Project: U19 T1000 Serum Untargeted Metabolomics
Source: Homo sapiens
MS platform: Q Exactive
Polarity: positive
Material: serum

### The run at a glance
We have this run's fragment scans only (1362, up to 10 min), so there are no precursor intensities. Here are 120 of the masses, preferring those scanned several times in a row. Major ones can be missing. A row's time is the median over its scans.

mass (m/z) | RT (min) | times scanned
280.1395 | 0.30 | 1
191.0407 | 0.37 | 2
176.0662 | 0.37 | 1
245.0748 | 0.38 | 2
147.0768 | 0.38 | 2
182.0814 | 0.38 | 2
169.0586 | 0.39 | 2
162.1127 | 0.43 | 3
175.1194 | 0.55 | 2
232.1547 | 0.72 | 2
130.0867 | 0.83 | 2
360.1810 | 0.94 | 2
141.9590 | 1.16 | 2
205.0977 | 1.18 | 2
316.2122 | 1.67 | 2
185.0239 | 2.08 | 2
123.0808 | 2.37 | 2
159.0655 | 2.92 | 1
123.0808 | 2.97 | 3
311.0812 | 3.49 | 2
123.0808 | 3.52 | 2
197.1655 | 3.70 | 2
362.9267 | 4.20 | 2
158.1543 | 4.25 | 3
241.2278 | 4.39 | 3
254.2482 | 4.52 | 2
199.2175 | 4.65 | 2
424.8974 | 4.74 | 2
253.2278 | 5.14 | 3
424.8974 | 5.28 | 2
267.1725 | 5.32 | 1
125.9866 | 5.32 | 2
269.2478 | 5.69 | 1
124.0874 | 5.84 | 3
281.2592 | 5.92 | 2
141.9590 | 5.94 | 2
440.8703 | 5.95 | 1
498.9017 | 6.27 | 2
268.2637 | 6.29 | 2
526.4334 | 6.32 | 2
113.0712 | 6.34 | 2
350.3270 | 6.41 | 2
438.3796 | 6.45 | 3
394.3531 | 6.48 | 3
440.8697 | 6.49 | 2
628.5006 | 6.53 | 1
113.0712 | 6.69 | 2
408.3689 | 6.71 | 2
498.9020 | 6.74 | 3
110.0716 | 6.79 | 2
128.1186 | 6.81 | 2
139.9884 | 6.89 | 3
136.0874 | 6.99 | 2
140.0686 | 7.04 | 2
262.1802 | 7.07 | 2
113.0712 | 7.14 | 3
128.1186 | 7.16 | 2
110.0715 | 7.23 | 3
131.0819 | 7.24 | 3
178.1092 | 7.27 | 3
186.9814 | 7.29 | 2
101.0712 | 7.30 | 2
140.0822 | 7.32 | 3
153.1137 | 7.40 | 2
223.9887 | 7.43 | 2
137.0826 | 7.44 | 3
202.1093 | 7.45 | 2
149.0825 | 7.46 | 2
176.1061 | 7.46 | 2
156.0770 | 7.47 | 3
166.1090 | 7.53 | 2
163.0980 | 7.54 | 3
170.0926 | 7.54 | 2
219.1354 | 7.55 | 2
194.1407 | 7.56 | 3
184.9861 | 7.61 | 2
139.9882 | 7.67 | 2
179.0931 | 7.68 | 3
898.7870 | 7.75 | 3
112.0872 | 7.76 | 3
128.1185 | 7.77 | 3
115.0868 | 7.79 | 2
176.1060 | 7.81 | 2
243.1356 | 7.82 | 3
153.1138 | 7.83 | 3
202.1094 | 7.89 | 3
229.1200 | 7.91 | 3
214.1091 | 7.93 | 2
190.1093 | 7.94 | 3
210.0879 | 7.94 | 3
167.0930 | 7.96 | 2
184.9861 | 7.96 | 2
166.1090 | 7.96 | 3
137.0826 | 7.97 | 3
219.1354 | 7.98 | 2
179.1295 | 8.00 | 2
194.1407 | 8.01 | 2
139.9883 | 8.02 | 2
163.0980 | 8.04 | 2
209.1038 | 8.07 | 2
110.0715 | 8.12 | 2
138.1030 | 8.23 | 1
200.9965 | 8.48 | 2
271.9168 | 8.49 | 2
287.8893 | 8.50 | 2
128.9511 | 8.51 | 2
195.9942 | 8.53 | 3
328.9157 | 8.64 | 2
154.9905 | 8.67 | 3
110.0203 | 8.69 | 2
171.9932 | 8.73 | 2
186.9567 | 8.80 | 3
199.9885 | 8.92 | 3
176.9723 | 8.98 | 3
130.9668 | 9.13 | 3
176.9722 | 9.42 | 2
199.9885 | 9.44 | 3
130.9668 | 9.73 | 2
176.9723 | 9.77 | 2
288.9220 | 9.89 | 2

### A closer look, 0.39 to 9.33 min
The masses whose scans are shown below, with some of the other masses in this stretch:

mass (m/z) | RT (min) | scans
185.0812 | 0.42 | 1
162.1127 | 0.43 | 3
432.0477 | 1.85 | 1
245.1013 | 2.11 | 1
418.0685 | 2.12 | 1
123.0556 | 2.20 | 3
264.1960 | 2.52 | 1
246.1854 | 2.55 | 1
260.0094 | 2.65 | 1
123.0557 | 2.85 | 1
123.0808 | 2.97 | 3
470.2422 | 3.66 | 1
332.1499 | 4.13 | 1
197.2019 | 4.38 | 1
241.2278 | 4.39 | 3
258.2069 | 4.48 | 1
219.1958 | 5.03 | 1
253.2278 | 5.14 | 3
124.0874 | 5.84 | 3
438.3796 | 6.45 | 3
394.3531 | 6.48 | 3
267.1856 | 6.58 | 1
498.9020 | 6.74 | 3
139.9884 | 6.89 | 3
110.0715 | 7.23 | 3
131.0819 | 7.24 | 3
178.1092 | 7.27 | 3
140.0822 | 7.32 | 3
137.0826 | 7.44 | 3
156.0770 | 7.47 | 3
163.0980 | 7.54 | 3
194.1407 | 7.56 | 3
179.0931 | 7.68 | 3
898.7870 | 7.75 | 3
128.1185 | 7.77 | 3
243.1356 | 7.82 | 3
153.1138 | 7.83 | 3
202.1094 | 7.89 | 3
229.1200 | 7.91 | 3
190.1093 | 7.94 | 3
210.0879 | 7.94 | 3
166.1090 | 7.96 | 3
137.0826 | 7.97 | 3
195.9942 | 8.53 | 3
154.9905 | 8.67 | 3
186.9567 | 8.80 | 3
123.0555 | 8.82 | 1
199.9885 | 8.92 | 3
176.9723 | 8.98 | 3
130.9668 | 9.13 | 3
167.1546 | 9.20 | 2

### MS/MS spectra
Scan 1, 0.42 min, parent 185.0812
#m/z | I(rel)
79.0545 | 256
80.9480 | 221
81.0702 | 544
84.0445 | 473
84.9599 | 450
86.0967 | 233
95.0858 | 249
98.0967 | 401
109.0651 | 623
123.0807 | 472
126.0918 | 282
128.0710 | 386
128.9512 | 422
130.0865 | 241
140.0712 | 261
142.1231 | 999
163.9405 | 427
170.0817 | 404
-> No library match. No formula scored well. Small ions: 140.0712 C7H10NO2+, 128.0710 C6H10NO2+, 123.0807 C8H11O+, 109.0651 C7H9O+, 95.0858 C7H11+, 81.0702 C6H9+, 79.0545 C6H7+.

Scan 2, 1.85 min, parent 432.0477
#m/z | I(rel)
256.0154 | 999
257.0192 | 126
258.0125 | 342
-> Tentative composition C15H16Cl2N5O6+.
Peak assignments: m/z 256.0154 C9H8Cl2N5+ (loss of C6H8O6)
Ranked candidates: 0.07 Nc1nnc(-c2cccc(Cl)c2Cl)c(NC2OC(C(=O)O)C(O)C(O)C2O)n1 as [M+H]+ | 0.04 Nc1nc(N)[n+](C2OC(C(=O)O)C(O)C(O)C2O)nc1-c1cccc(Cl)c1Cl as [M]+ | 0.89 other

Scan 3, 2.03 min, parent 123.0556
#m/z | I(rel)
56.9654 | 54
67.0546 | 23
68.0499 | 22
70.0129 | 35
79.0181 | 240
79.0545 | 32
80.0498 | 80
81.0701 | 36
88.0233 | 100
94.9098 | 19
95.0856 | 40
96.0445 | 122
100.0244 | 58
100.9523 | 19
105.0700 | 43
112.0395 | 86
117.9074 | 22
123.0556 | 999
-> [M+H]+ of C6H6N2O; best candidate, uncertain: Nicotinamide, NC(=O)c1cccnc1.

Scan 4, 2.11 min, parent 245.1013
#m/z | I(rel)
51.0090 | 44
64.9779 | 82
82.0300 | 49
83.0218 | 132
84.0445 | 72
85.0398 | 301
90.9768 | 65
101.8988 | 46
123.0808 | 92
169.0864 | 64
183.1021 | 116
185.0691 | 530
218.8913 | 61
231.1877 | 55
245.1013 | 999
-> Tentative composition C10H14N4NaO2+.
Peak assignments: m/z 84.0445 C4H6NO+ (loss of C6H8N3NaO) | m/z 85.0398 C3H5N2O+ (loss of C7H9N2NaO) | m/z 123.0808 C8H11O+ (loss of C2H3N4NaO) | m/z 185.0691 C9H10N2NaO+ (loss of CH4N2O) | m/z 245.1013 precursor
Ranked candidates for C10H14N4O2 [M+Na]+: 0.19 3-Isobutyl-1-methylxanthine, CC(C)Cn1c(=O)n(C)c(=O)c2[nH]cnc21 | 0.81 other

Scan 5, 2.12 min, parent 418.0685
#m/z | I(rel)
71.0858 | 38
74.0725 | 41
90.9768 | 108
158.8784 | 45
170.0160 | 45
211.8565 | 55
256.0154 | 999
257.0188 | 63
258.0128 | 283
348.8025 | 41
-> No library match. Tentative formulas, best first: C16H15F3N3O5S+ 0.38. Losses from the precursor: C6H10O5 to 256.0154.

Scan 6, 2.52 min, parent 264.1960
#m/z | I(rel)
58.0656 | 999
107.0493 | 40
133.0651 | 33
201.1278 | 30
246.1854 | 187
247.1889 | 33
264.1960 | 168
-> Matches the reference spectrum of Desvenlafaxine. Formula C16H25NO2, ion [M+H]+, structure C(CN(C)C)(c1ccc(O)cc1)C1(O)CCCCC1. Isomers are not excluded.
Peak assignments: m/z 58.0656 C3H8N+ dimethyliminium | m/z 107.0493 C7H7O+ (loss of C9H19NO) | m/z 133.0651 C9H9O+ (loss of C7H17NO) | m/z 201.1278 C14H17O+ | m/z 246.1854 C16H24NO+ (loss of H2O) | m/z 264.1960 precursor

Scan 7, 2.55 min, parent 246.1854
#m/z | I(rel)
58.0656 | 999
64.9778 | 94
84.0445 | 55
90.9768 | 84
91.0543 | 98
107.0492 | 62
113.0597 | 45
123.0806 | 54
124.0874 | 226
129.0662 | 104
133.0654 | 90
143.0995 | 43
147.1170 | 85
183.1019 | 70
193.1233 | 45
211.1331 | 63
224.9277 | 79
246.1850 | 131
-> Elutes with scan 6, and together they fit one molecule, C16H25NO2, as [M+H]+ there and [M+H-H2O]+ here. [M+H-H2O]+ of C16H25NO2; best candidate, uncertain: Desvenlafaxine, CN(C)CC(c1ccc(O)cc1)C1(O)CCCCC1.
Peak assignments: m/z 58.0656 C3H8N+ (loss of C13H16O) | m/z 84.0445 C4H6NO+ (loss of C12H18) | m/z 91.0543 C7H7+ (loss of C9H17NO) | m/z 107.0492 C7H7O+ (loss of C9H17N) | m/z 123.0806 C8H11O+ (loss of C8H13N) | m/z 133.0654 C9H9O+ (loss of C7H15N) | m/z 147.1170 C11H15+ (loss of C5H9NO) | m/z 246.1850 precursor
Ranked candidates for C16H25NO2 [M+H-H2O]+: 0.62 Desvenlafaxine, CN(C)CC(c1ccc(O)cc1)C1(O)CCCCC1 | 0.38 other

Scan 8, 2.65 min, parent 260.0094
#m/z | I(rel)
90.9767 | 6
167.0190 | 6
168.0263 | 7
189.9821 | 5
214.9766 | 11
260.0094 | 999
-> Reads as inorganic or metal-containing ion.

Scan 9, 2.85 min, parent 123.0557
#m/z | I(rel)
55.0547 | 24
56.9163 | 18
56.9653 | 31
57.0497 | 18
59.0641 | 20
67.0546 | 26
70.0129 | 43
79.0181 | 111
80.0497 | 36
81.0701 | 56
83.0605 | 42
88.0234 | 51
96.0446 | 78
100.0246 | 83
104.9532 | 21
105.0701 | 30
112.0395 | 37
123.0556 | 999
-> [M+H]+ of C6H6N2O; best candidate, uncertain: Nicotinamide, NC(=O)c1cccnc1.

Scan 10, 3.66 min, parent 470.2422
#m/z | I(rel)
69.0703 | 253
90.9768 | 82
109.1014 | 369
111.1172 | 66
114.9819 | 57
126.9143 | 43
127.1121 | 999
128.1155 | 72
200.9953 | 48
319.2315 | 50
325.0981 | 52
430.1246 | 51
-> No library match. Tentative formulas, best first: C20H42NO7P2+ 0.20. Small ions: 127.1121 C8H15O+, 111.1172 C8H15+, 109.1014 C8H13+, 69.0703 C5H9+.

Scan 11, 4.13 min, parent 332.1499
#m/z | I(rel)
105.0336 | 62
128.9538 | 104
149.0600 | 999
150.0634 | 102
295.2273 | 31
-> Tentative composition C18H22NO5+. A better scan would help confirm this.
Peak assignments: m/z 105.0336 C7H5O+ | m/z 149.0600 C9H9O2+ (loss of C9H13NO3)

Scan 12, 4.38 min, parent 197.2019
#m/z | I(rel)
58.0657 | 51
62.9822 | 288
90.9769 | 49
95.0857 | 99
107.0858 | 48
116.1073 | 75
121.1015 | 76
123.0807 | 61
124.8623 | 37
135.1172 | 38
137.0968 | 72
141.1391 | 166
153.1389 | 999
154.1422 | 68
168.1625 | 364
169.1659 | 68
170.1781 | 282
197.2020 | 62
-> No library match. Tentative formulas, best first: C12H25N2+ 0.34. Losses from the precursor: C4H8 to 141.1391. Small ions: 153.1389 C9H17N2+, 141.1391 C8H17N2+, 95.0857 C7H11+, 58.0657 C3H8N+.

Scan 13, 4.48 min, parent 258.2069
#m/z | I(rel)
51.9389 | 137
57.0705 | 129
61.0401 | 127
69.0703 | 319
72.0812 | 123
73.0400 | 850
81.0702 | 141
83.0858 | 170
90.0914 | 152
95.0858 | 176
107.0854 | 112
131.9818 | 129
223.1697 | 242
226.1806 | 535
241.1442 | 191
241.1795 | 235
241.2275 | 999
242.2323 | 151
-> Ion formula C14H28NO3+; adduct and structure open.

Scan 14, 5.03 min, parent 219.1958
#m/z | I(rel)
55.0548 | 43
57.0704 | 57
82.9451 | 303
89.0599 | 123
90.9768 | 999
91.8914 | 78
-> Ion formula C12H27O3+; adduct and structure open. A better scan would help confirm this. Some main peaks are unassigned, so the spectrum may be mixed.

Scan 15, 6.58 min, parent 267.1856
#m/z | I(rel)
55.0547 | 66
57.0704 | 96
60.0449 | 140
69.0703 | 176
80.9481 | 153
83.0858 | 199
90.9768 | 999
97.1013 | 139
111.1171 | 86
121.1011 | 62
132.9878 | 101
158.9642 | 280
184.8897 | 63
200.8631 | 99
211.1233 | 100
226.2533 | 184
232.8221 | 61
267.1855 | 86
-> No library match. No formula scored well. Losses from the precursor: C4H8 to 211.1233. Small ions: 121.1011 C9H13+, 97.1013 C7H13+, 83.0858 C6H11+, 69.0703 C5H9+, 60.0449 C2H6NO+, 57.0704 C4H9+, 55.0547 C4H7+.

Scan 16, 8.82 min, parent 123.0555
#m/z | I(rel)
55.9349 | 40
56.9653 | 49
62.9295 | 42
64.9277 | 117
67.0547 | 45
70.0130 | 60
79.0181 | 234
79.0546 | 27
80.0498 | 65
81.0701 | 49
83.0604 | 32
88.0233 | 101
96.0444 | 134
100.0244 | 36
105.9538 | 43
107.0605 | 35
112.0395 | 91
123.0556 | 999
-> [M+H]+ of C6H6N2O; best candidate, uncertain: Nicotinamide, NC(=O)c1cccnc1.

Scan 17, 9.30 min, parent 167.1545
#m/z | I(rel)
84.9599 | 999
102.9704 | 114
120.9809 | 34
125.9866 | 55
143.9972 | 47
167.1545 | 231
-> Tentative composition C10H19N2+. This spectrum alone may not be enough to confirm it. Some main peaks are unassigned, so the spectrum may be mixed.

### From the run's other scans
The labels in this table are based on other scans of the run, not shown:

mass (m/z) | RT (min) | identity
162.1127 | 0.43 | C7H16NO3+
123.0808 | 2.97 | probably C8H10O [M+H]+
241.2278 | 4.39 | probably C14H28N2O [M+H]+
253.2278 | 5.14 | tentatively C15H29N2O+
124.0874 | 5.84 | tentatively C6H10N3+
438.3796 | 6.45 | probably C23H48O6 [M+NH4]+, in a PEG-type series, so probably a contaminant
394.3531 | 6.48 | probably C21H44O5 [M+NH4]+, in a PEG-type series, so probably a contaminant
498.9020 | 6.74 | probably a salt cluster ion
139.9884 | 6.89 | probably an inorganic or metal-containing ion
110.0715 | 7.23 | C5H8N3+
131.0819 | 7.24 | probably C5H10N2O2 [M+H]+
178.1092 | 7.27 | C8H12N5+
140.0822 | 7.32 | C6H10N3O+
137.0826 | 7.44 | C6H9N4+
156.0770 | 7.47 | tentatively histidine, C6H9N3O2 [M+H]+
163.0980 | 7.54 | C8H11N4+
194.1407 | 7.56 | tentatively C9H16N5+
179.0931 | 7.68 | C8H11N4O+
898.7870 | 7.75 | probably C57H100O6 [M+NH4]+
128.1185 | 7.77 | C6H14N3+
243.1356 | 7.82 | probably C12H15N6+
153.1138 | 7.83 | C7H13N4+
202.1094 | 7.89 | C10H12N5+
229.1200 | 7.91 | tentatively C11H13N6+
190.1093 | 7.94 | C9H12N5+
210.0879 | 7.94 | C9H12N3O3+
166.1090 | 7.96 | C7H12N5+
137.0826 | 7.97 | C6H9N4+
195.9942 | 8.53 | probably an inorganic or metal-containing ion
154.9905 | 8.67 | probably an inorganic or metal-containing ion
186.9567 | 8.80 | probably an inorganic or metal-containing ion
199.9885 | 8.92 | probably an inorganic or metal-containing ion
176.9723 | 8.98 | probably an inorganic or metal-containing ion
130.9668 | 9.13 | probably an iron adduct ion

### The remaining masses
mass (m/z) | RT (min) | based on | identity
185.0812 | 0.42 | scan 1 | unknown
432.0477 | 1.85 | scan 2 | tentatively C15H16Cl2N5O6+
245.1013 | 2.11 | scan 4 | tentatively C10H14N4NaO2+
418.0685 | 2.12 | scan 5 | unknown
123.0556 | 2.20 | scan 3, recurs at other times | tentatively Nicotinamide, C6H6N2O [M+H]+ (perhaps background, or a peak's tail)
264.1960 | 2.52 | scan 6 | putatively Desvenlafaxine, C16H25NO2 [M+H]+
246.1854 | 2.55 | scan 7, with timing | probably [M+H-H2O]+ of the molecule that gives 264.1960 (putatively Desvenlafaxine)
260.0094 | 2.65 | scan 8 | probably an inorganic or metal-containing ion
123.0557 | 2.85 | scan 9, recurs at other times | tentatively Nicotinamide, C6H6N2O [M+H]+ (perhaps background, or a peak's tail)
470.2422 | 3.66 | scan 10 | unknown
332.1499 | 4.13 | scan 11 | tentatively C18H22NO5+
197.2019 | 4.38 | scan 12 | unknown
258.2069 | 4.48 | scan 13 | probably C14H28NO3+
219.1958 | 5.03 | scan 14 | probably C12H27O3+ (the spectrum may be mixed)
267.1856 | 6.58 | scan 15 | unknown
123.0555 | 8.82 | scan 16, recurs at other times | tentatively Nicotinamide, C6H6N2O [M+H]+ (perhaps background, or a peak's tail)
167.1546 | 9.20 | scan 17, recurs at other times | tentatively C10H19N2+ (the spectrum may be mixed) (perhaps background, or a peak's tail)

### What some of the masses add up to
- At 2.52 min, 2 masses probably come from one molecule, putatively Desvenlafaxine (C16H25NO2): 264.1960 [M+H]+ and 246.1854 [M+H-H2O]+.